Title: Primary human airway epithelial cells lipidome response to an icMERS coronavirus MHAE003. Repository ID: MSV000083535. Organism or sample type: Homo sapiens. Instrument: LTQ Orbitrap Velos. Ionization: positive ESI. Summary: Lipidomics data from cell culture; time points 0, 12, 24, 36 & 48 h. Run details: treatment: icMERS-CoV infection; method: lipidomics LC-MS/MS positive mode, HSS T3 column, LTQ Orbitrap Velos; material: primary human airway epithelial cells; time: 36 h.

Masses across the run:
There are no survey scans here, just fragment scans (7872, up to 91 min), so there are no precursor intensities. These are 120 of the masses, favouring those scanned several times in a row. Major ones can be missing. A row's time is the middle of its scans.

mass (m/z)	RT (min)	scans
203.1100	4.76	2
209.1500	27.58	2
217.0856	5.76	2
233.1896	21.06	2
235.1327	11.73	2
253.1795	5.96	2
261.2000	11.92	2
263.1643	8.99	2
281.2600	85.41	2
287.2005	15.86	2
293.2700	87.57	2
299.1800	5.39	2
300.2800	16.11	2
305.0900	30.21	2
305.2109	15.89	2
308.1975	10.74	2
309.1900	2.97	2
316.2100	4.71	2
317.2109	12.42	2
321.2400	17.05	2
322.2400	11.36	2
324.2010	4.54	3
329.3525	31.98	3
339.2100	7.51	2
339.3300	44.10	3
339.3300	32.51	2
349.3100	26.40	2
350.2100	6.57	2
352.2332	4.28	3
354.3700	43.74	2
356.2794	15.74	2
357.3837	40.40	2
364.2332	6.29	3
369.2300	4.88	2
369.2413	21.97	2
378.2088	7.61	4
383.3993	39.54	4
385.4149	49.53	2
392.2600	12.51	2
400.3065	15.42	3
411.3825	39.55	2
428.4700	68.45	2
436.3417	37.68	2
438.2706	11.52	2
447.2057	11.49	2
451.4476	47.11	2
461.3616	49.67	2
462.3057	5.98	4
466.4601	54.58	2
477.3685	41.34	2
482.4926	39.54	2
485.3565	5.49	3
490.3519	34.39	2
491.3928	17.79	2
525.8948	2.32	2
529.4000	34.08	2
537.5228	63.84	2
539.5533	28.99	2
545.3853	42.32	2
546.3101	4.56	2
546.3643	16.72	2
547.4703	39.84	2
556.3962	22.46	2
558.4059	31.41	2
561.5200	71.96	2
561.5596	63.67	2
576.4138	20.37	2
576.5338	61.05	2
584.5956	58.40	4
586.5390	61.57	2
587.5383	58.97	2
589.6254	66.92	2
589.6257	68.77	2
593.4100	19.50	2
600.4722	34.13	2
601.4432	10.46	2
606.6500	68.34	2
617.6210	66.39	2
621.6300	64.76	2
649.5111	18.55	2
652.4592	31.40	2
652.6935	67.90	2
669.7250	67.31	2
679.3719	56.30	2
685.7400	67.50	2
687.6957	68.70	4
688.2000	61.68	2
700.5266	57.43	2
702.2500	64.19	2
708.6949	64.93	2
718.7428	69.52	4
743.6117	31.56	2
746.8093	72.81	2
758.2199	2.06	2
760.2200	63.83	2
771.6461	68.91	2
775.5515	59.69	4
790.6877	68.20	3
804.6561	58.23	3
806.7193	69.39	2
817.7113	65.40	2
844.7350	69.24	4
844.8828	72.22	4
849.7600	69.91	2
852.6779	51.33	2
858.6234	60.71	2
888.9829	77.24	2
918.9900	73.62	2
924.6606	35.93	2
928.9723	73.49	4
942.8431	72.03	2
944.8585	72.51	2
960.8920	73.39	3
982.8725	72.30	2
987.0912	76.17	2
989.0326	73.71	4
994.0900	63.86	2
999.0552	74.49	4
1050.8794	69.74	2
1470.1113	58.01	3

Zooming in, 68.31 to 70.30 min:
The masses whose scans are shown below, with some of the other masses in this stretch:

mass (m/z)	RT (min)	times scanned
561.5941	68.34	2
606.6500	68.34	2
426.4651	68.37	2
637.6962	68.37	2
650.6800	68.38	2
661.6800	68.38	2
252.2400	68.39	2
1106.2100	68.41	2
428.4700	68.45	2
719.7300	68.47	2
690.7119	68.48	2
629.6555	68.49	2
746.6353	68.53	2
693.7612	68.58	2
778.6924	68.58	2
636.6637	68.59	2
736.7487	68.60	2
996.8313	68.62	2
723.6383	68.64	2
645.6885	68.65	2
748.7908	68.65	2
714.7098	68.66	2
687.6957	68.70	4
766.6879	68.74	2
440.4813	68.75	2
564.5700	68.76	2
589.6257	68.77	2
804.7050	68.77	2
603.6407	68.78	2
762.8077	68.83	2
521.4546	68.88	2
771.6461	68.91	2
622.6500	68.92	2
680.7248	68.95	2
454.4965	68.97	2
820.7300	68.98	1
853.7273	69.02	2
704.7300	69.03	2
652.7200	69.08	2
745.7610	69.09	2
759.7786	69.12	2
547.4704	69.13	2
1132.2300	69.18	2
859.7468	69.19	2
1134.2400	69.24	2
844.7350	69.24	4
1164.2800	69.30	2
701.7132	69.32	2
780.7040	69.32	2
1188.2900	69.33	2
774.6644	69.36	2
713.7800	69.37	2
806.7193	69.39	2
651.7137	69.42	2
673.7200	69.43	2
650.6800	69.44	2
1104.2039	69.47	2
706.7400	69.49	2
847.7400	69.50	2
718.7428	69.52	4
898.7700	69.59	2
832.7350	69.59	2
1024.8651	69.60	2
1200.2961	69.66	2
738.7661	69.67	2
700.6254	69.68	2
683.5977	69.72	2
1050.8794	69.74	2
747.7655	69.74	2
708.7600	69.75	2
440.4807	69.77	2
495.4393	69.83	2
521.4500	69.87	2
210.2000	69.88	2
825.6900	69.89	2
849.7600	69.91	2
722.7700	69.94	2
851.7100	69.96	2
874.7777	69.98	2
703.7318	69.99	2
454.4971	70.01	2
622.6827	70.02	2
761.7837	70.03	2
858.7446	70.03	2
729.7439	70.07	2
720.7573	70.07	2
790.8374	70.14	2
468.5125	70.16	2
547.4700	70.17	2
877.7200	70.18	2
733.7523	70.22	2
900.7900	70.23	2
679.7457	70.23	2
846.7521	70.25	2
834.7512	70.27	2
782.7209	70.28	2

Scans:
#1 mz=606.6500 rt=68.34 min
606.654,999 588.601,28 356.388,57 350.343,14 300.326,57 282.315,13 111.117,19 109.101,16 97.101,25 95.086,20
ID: Small ions: 111.117 C8H15+, 109.101 C8H13+, 97.101 C7H13+, 95.086 C7H11+. No confident formula. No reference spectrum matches.

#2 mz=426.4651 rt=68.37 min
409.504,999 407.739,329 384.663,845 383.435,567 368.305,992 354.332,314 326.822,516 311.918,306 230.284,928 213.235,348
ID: The ion is C28H60NO+. This scan alone may not settle the call. Much of the strong signal is not assigned to this ion.

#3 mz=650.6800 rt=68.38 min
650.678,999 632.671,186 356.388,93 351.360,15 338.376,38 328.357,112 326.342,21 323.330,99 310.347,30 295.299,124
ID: Best ion formula, uncertain: C43H88NO2+. This scan alone may not settle the call.
Fragment ions: 650.678 C43H88NO2+ precursor; 632.671 C43H86NO+; 356.388 C23H50NO+; 351.360 C24H47O+; 338.376 C23H48N+; 328.357 C21H46NO+; 326.342 C21H44NO+; 323.330 C22H43O+; 310.347 C21H44N+; 295.299 C20H39O+

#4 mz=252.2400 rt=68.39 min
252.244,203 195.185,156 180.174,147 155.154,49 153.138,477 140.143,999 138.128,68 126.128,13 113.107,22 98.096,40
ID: No confident formula. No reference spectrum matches.

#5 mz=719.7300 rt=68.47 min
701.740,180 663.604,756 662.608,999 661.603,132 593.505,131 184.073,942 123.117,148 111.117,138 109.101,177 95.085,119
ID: Small ions: 123.117 C9H15+, 111.117 C8H15+, 109.101 C8H13+, 95.085 C7H11+. No confident formula. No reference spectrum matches.

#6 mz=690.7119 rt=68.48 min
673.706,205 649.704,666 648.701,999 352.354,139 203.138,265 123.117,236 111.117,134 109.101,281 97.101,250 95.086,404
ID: Mass differences fit C2H2O to 648.701. Small ions: 123.117 C9H15+, 111.117 C8H15+, 109.101 C8H13+, 97.101 C7H13+, 95.086 C7H11+. No confident formula. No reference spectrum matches.

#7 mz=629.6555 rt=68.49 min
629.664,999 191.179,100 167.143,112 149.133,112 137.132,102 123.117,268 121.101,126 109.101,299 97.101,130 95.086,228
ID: Best ion formula, uncertain: C44H85O+.
Fragment ions: 629.664 C44H85O+ precursor; 191.179 C14H23+; 167.143 C11H19O+; 149.133 C11H17+; 137.132 C10H17+; 123.117 C9H15+; 121.101 C9H13+; 109.101 C8H13+; 97.101 C7H13+; 95.086 C7H11+

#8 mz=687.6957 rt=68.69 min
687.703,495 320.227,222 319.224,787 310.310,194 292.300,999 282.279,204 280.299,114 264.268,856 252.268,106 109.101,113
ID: Small ions: 109.101 C8H13+. No confident formula. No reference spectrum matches.

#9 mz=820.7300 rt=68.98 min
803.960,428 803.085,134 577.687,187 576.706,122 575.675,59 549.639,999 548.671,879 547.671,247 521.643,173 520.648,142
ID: Best ion formula, uncertain: C51H98NO6+. This scan alone may not settle the call.

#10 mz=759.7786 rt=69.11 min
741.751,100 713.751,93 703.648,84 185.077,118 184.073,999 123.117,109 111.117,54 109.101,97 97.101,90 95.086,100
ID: Small ions: 123.117 C9H15+, 111.117 C8H15+, 109.101 C8H13+, 97.101 C7H13+, 95.086 C7H11+. No confident formula. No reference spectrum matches.

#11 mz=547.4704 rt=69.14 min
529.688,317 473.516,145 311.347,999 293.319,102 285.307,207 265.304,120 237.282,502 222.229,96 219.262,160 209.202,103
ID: The ion is C35H63O4+. This scan alone may not settle the call.

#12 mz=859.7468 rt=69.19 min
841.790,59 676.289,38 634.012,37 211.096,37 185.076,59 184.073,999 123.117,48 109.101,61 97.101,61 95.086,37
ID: Small ions: 109.101 C8H13+, 97.101 C7H13+. No confident formula. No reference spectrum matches.

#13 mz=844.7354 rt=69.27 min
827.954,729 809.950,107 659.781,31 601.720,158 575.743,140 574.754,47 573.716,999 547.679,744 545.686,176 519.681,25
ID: Best ion formula, uncertain: C53H98NO6+.

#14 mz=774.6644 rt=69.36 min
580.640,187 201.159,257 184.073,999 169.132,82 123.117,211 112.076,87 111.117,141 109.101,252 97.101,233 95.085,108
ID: Small ions: 123.117 C9H15+, 111.117 C8H15+, 109.101 C8H13+, 97.101 C7H13+, 95.085 C7H11+. No confident formula. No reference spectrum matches.

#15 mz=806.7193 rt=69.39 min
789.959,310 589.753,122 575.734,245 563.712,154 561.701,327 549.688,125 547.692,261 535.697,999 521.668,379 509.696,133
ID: The ion is C50H96NO6+. This scan alone may not settle the call.

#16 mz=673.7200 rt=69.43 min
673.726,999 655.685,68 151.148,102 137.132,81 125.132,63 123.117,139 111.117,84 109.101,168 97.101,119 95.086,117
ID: Small ions: 151.148 C11H19+, 137.132 C10H17+, 125.132 C9H17+, 123.117 C9H15+, 111.117 C8H15+, 109.101 C8H13+, 97.101 C7H13+, 95.086 C7H11+. Candidate ion formulas, none certain: C47H93O+ 0.49. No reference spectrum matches.

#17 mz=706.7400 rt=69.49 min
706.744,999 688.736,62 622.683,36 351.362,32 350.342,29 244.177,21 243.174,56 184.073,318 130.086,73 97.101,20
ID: Small ions: 97.101 C7H13+. No confident formula. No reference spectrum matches.

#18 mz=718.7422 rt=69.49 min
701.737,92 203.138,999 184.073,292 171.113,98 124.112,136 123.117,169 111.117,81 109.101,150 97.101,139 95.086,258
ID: Best ion formula, uncertain: C48H96NO2+.

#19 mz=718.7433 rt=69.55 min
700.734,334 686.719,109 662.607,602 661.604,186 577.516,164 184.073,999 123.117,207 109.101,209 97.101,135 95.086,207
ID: Mass differences fit H2O to 700.734, CH4O to 686.719. Small ions: 123.117 C9H15+, 109.101 C8H13+, 97.101 C7H13+, 95.086 C7H11+. No confident formula. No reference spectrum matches.

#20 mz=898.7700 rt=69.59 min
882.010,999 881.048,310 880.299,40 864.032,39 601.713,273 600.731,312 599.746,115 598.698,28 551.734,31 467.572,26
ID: Best ion formula, uncertain: C57H102NO6+. The selected precursor is its M+2 isotope peak.

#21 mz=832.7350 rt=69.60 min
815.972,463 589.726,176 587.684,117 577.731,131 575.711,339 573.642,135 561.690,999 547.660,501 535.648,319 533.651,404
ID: Best ion formula, uncertain: C52H98NO6+.

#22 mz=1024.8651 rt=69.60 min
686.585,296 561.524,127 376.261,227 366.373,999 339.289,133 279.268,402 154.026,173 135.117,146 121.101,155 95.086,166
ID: Small ions: 135.117 C10H15+, 121.101 C9H13+, 95.086 C7H11+. No confident formula. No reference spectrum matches.

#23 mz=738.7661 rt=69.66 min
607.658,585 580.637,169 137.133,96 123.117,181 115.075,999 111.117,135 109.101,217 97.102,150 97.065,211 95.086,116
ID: Small ions: 137.133 C10H17+, 123.117 C9H15+, 111.117 C8H15+, 109.101 C8H13+, 97.102 C7H13+, 95.086 C7H11+. No confident formula. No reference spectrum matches.

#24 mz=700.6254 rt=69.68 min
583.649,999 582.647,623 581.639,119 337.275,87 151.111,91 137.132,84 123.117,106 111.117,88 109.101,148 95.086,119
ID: Small ions: 137.132 C10H17+, 123.117 C9H15+, 111.117 C8H15+, 109.101 C8H13+, 95.086 C7H11+. No confident formula. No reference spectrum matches.

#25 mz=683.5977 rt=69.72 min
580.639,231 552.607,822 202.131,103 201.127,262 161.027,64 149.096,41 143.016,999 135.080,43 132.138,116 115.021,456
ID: Best ion formula, uncertain: C42H83O4S+. This scan alone may not settle the call.
Ranked candidates for C42H82O4S [M+H]+: 34% octadecyl 3-(3-octadecoxy-3-oxopropyl)sulfanylpropanoate, CCCCCCCCCCCCCCCCCCOC(=O)CCSCCC(=O)OCCCCCCCCCCCCCCCCCC; 66% something else
Fragment ions: 201.127 C14H17O+; 161.027 C6H9O3S+; 149.096 C10H13O+; 143.016 C6H7O2S+; 135.080 C9H11O+; 115.021 C5H7OS+

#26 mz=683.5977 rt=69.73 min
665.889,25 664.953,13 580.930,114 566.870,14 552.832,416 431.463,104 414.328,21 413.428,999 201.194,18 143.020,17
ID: Best ion formula, uncertain: C42H83O4S+. This scan alone may not settle the call. Much of the strong signal is not assigned to this ion.

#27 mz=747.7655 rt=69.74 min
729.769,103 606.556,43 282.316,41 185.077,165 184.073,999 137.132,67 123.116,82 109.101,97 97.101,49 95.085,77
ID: Small ions: 137.132 C10H17+, 123.116 C9H15+, 109.101 C8H13+, 95.085 C7H11+. No confident formula. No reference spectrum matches.

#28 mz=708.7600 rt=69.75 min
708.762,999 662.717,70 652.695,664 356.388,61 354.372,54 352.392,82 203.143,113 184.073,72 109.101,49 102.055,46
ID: Mass differences fit C2H6O to 662.717. Small ions: 109.101 C8H13+, 102.055 C4H8NO2+. Candidate ion formulas, none certain: C47H98NO2+ 0.49. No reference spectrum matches.

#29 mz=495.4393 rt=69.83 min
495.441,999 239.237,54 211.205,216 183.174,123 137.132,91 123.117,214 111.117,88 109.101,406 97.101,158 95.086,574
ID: Best ion formula, uncertain: C31H59O4+.
Fragment ions: 495.441 C31H59O4+ precursor; 239.237 C16H31O+; 211.205 C14H27O+; 183.174 C12H23O+; 137.132 C10H17+; 123.117 C9H15+; 111.117 C8H15+; 109.101 C8H13+; 97.101 C7H13+; 95.086 C7H11+

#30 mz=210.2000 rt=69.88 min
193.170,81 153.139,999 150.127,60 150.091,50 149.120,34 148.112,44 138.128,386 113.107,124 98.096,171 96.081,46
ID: No confident formula. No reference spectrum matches.

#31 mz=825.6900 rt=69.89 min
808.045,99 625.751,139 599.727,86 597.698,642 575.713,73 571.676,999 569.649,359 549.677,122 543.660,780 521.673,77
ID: The ion is C51H94NaO6+. This scan alone may not settle the call.

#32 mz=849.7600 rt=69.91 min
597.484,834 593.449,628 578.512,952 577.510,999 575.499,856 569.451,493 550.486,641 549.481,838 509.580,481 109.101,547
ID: Best ion formula, uncertain: C52H101N2O6+.
Fragment ions: 597.484 C34H65N2O6+; 578.512 C36H68NO4+; 577.510 C36H67NO4+•; 575.499 C32H67N2O6+; 569.451 C32H61N2O6+; 550.486 C34H64NO4+; 549.481 C30H65N2O6+; 109.101 C8H13+

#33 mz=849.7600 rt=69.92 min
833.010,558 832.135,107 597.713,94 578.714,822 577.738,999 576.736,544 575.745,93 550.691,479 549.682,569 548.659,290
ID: Best ion formula, uncertain: C52H101N2O6+. Another ion of the same compound would help confirm this.

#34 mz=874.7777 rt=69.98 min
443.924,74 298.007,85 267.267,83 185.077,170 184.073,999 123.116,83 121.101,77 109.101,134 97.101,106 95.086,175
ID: Small ions: 123.116 C9H15+, 121.101 C9H13+, 109.101 C8H13+, 97.101 C7H13+, 95.086 C7H11+. No confident formula. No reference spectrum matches.

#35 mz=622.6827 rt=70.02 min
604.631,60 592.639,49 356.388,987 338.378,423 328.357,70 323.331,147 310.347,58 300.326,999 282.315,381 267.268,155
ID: Reads as inorganic or metal-containing ion. This scan alone may not settle the call.

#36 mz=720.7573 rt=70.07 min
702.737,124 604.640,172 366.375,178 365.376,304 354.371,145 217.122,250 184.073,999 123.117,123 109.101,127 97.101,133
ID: Small ions: 123.117 C9H15+, 109.101 C8H13+, 97.101 C7H13+. No confident formula. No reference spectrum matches.

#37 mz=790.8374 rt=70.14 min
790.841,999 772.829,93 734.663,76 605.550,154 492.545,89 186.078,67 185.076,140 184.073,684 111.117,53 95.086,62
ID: Mass differences fit H2O to 772.829. Small ions: 111.117 C8H15+, 95.086 C7H11+. No confident formula. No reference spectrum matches.

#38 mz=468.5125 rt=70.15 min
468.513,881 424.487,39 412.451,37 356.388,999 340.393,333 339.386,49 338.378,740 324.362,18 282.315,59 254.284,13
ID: Ion C31H66NO+, likely [M]+ of C31H66NO; structure open.
Fragment ions: 468.513 C31H66NO+ precursor; 356.388 C23H50NO+; 340.393 C23H50N+; 338.378 C23H48N+; 282.315 C19H40N+

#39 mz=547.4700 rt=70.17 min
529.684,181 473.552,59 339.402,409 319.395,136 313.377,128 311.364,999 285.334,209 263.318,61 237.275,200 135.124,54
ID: The ion is C35H63O4+. This scan alone may not settle the call.

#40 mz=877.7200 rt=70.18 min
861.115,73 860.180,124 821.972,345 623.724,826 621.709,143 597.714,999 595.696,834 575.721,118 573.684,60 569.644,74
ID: The ion is C55H98NaO6+. This scan alone may not settle the call.

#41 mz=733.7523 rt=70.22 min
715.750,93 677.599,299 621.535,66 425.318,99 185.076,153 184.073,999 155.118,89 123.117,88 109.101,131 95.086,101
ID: Small ions: 123.117 C9H15+, 109.101 C8H13+, 95.086 C7H11+. No confident formula. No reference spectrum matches.

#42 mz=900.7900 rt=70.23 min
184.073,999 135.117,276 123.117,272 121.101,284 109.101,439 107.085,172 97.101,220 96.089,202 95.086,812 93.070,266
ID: Small ions: 135.117 C10H15+, 123.117 C9H15+, 121.101 C9H13+, 109.101 C8H13+, 107.085 C8H11+, 97.101 C7H13+, 95.086 C7H11+, 93.070 C7H9+. No confident formula. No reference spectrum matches.

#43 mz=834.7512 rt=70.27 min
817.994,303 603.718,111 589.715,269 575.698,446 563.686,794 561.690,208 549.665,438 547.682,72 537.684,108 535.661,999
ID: The ion is C52H100NO6+. This scan alone may not settle the call.

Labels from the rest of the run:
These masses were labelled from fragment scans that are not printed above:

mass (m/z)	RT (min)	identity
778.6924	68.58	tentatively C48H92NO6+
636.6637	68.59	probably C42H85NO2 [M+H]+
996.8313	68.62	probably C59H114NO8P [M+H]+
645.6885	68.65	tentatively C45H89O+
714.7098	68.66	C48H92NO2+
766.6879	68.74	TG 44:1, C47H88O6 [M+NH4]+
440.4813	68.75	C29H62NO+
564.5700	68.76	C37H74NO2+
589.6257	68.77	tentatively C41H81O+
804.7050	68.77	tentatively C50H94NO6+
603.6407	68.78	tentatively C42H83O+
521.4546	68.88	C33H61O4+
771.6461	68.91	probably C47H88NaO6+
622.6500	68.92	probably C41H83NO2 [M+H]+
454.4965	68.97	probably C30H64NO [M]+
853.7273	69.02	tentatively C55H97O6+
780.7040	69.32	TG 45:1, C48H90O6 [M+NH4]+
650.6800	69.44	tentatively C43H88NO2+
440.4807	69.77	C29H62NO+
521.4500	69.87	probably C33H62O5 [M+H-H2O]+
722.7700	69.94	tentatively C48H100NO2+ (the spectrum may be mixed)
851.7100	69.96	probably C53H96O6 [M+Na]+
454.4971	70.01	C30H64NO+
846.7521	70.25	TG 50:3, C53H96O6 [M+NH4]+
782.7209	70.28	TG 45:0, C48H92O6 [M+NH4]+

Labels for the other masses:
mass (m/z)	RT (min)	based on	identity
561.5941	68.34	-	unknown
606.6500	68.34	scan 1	unknown
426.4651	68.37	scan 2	probably C28H60NO+ (the spectrum may be mixed)
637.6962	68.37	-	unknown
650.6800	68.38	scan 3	tentatively C43H88NO2+
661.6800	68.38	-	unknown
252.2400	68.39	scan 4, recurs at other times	unknown (perhaps background, or a peak's tail)
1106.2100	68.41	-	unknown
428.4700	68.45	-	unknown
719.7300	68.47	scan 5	unknown
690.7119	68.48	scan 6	unknown
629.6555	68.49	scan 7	tentatively C44H85O+
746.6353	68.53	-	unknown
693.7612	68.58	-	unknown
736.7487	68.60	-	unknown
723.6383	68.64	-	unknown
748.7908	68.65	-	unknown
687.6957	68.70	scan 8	unknown
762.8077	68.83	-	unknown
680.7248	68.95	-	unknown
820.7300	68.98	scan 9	tentatively C51H98NO6+
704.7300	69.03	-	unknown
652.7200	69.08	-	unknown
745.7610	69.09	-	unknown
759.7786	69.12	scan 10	unknown
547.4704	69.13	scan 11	probably C35H63O4+
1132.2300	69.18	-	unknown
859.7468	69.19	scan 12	unknown
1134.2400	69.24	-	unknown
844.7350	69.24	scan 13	tentatively C53H98NO6+
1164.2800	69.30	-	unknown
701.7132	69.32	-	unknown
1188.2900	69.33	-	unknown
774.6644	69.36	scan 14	unknown
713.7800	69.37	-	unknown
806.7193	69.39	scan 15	probably C50H96NO6+
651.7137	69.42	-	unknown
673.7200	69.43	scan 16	unknown
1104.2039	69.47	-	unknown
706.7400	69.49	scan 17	unknown
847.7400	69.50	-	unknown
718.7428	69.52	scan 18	tentatively C48H96NO2+
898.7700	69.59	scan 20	perhaps an isotope peak of C57H102NO6+
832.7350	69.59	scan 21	tentatively C52H98NO6+
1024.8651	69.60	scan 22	unknown
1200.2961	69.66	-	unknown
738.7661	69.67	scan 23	unknown
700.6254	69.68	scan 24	unknown
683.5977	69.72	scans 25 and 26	tentatively C42H83O4S+
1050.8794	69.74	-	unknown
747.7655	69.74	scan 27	unknown
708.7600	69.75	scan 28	unknown
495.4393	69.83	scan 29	tentatively C31H59O4+
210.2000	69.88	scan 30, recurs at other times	unknown (perhaps background, or a peak's tail)
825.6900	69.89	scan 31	probably C51H94NaO6+
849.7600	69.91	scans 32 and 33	tentatively C52H101N2O6+
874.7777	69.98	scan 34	unknown
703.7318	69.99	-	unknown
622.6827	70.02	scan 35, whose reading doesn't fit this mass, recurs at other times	unknown (perhaps background, or a peak's tail)
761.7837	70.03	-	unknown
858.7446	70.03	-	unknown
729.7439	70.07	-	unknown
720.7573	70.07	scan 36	unknown
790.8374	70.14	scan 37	unknown
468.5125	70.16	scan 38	probably C31H66NO [M]+
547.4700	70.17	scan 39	probably C35H63O4+
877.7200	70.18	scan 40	probably C55H98NaO6+
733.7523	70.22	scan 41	unknown
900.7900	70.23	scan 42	unknown
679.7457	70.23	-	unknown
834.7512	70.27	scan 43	probably C52H100NO6+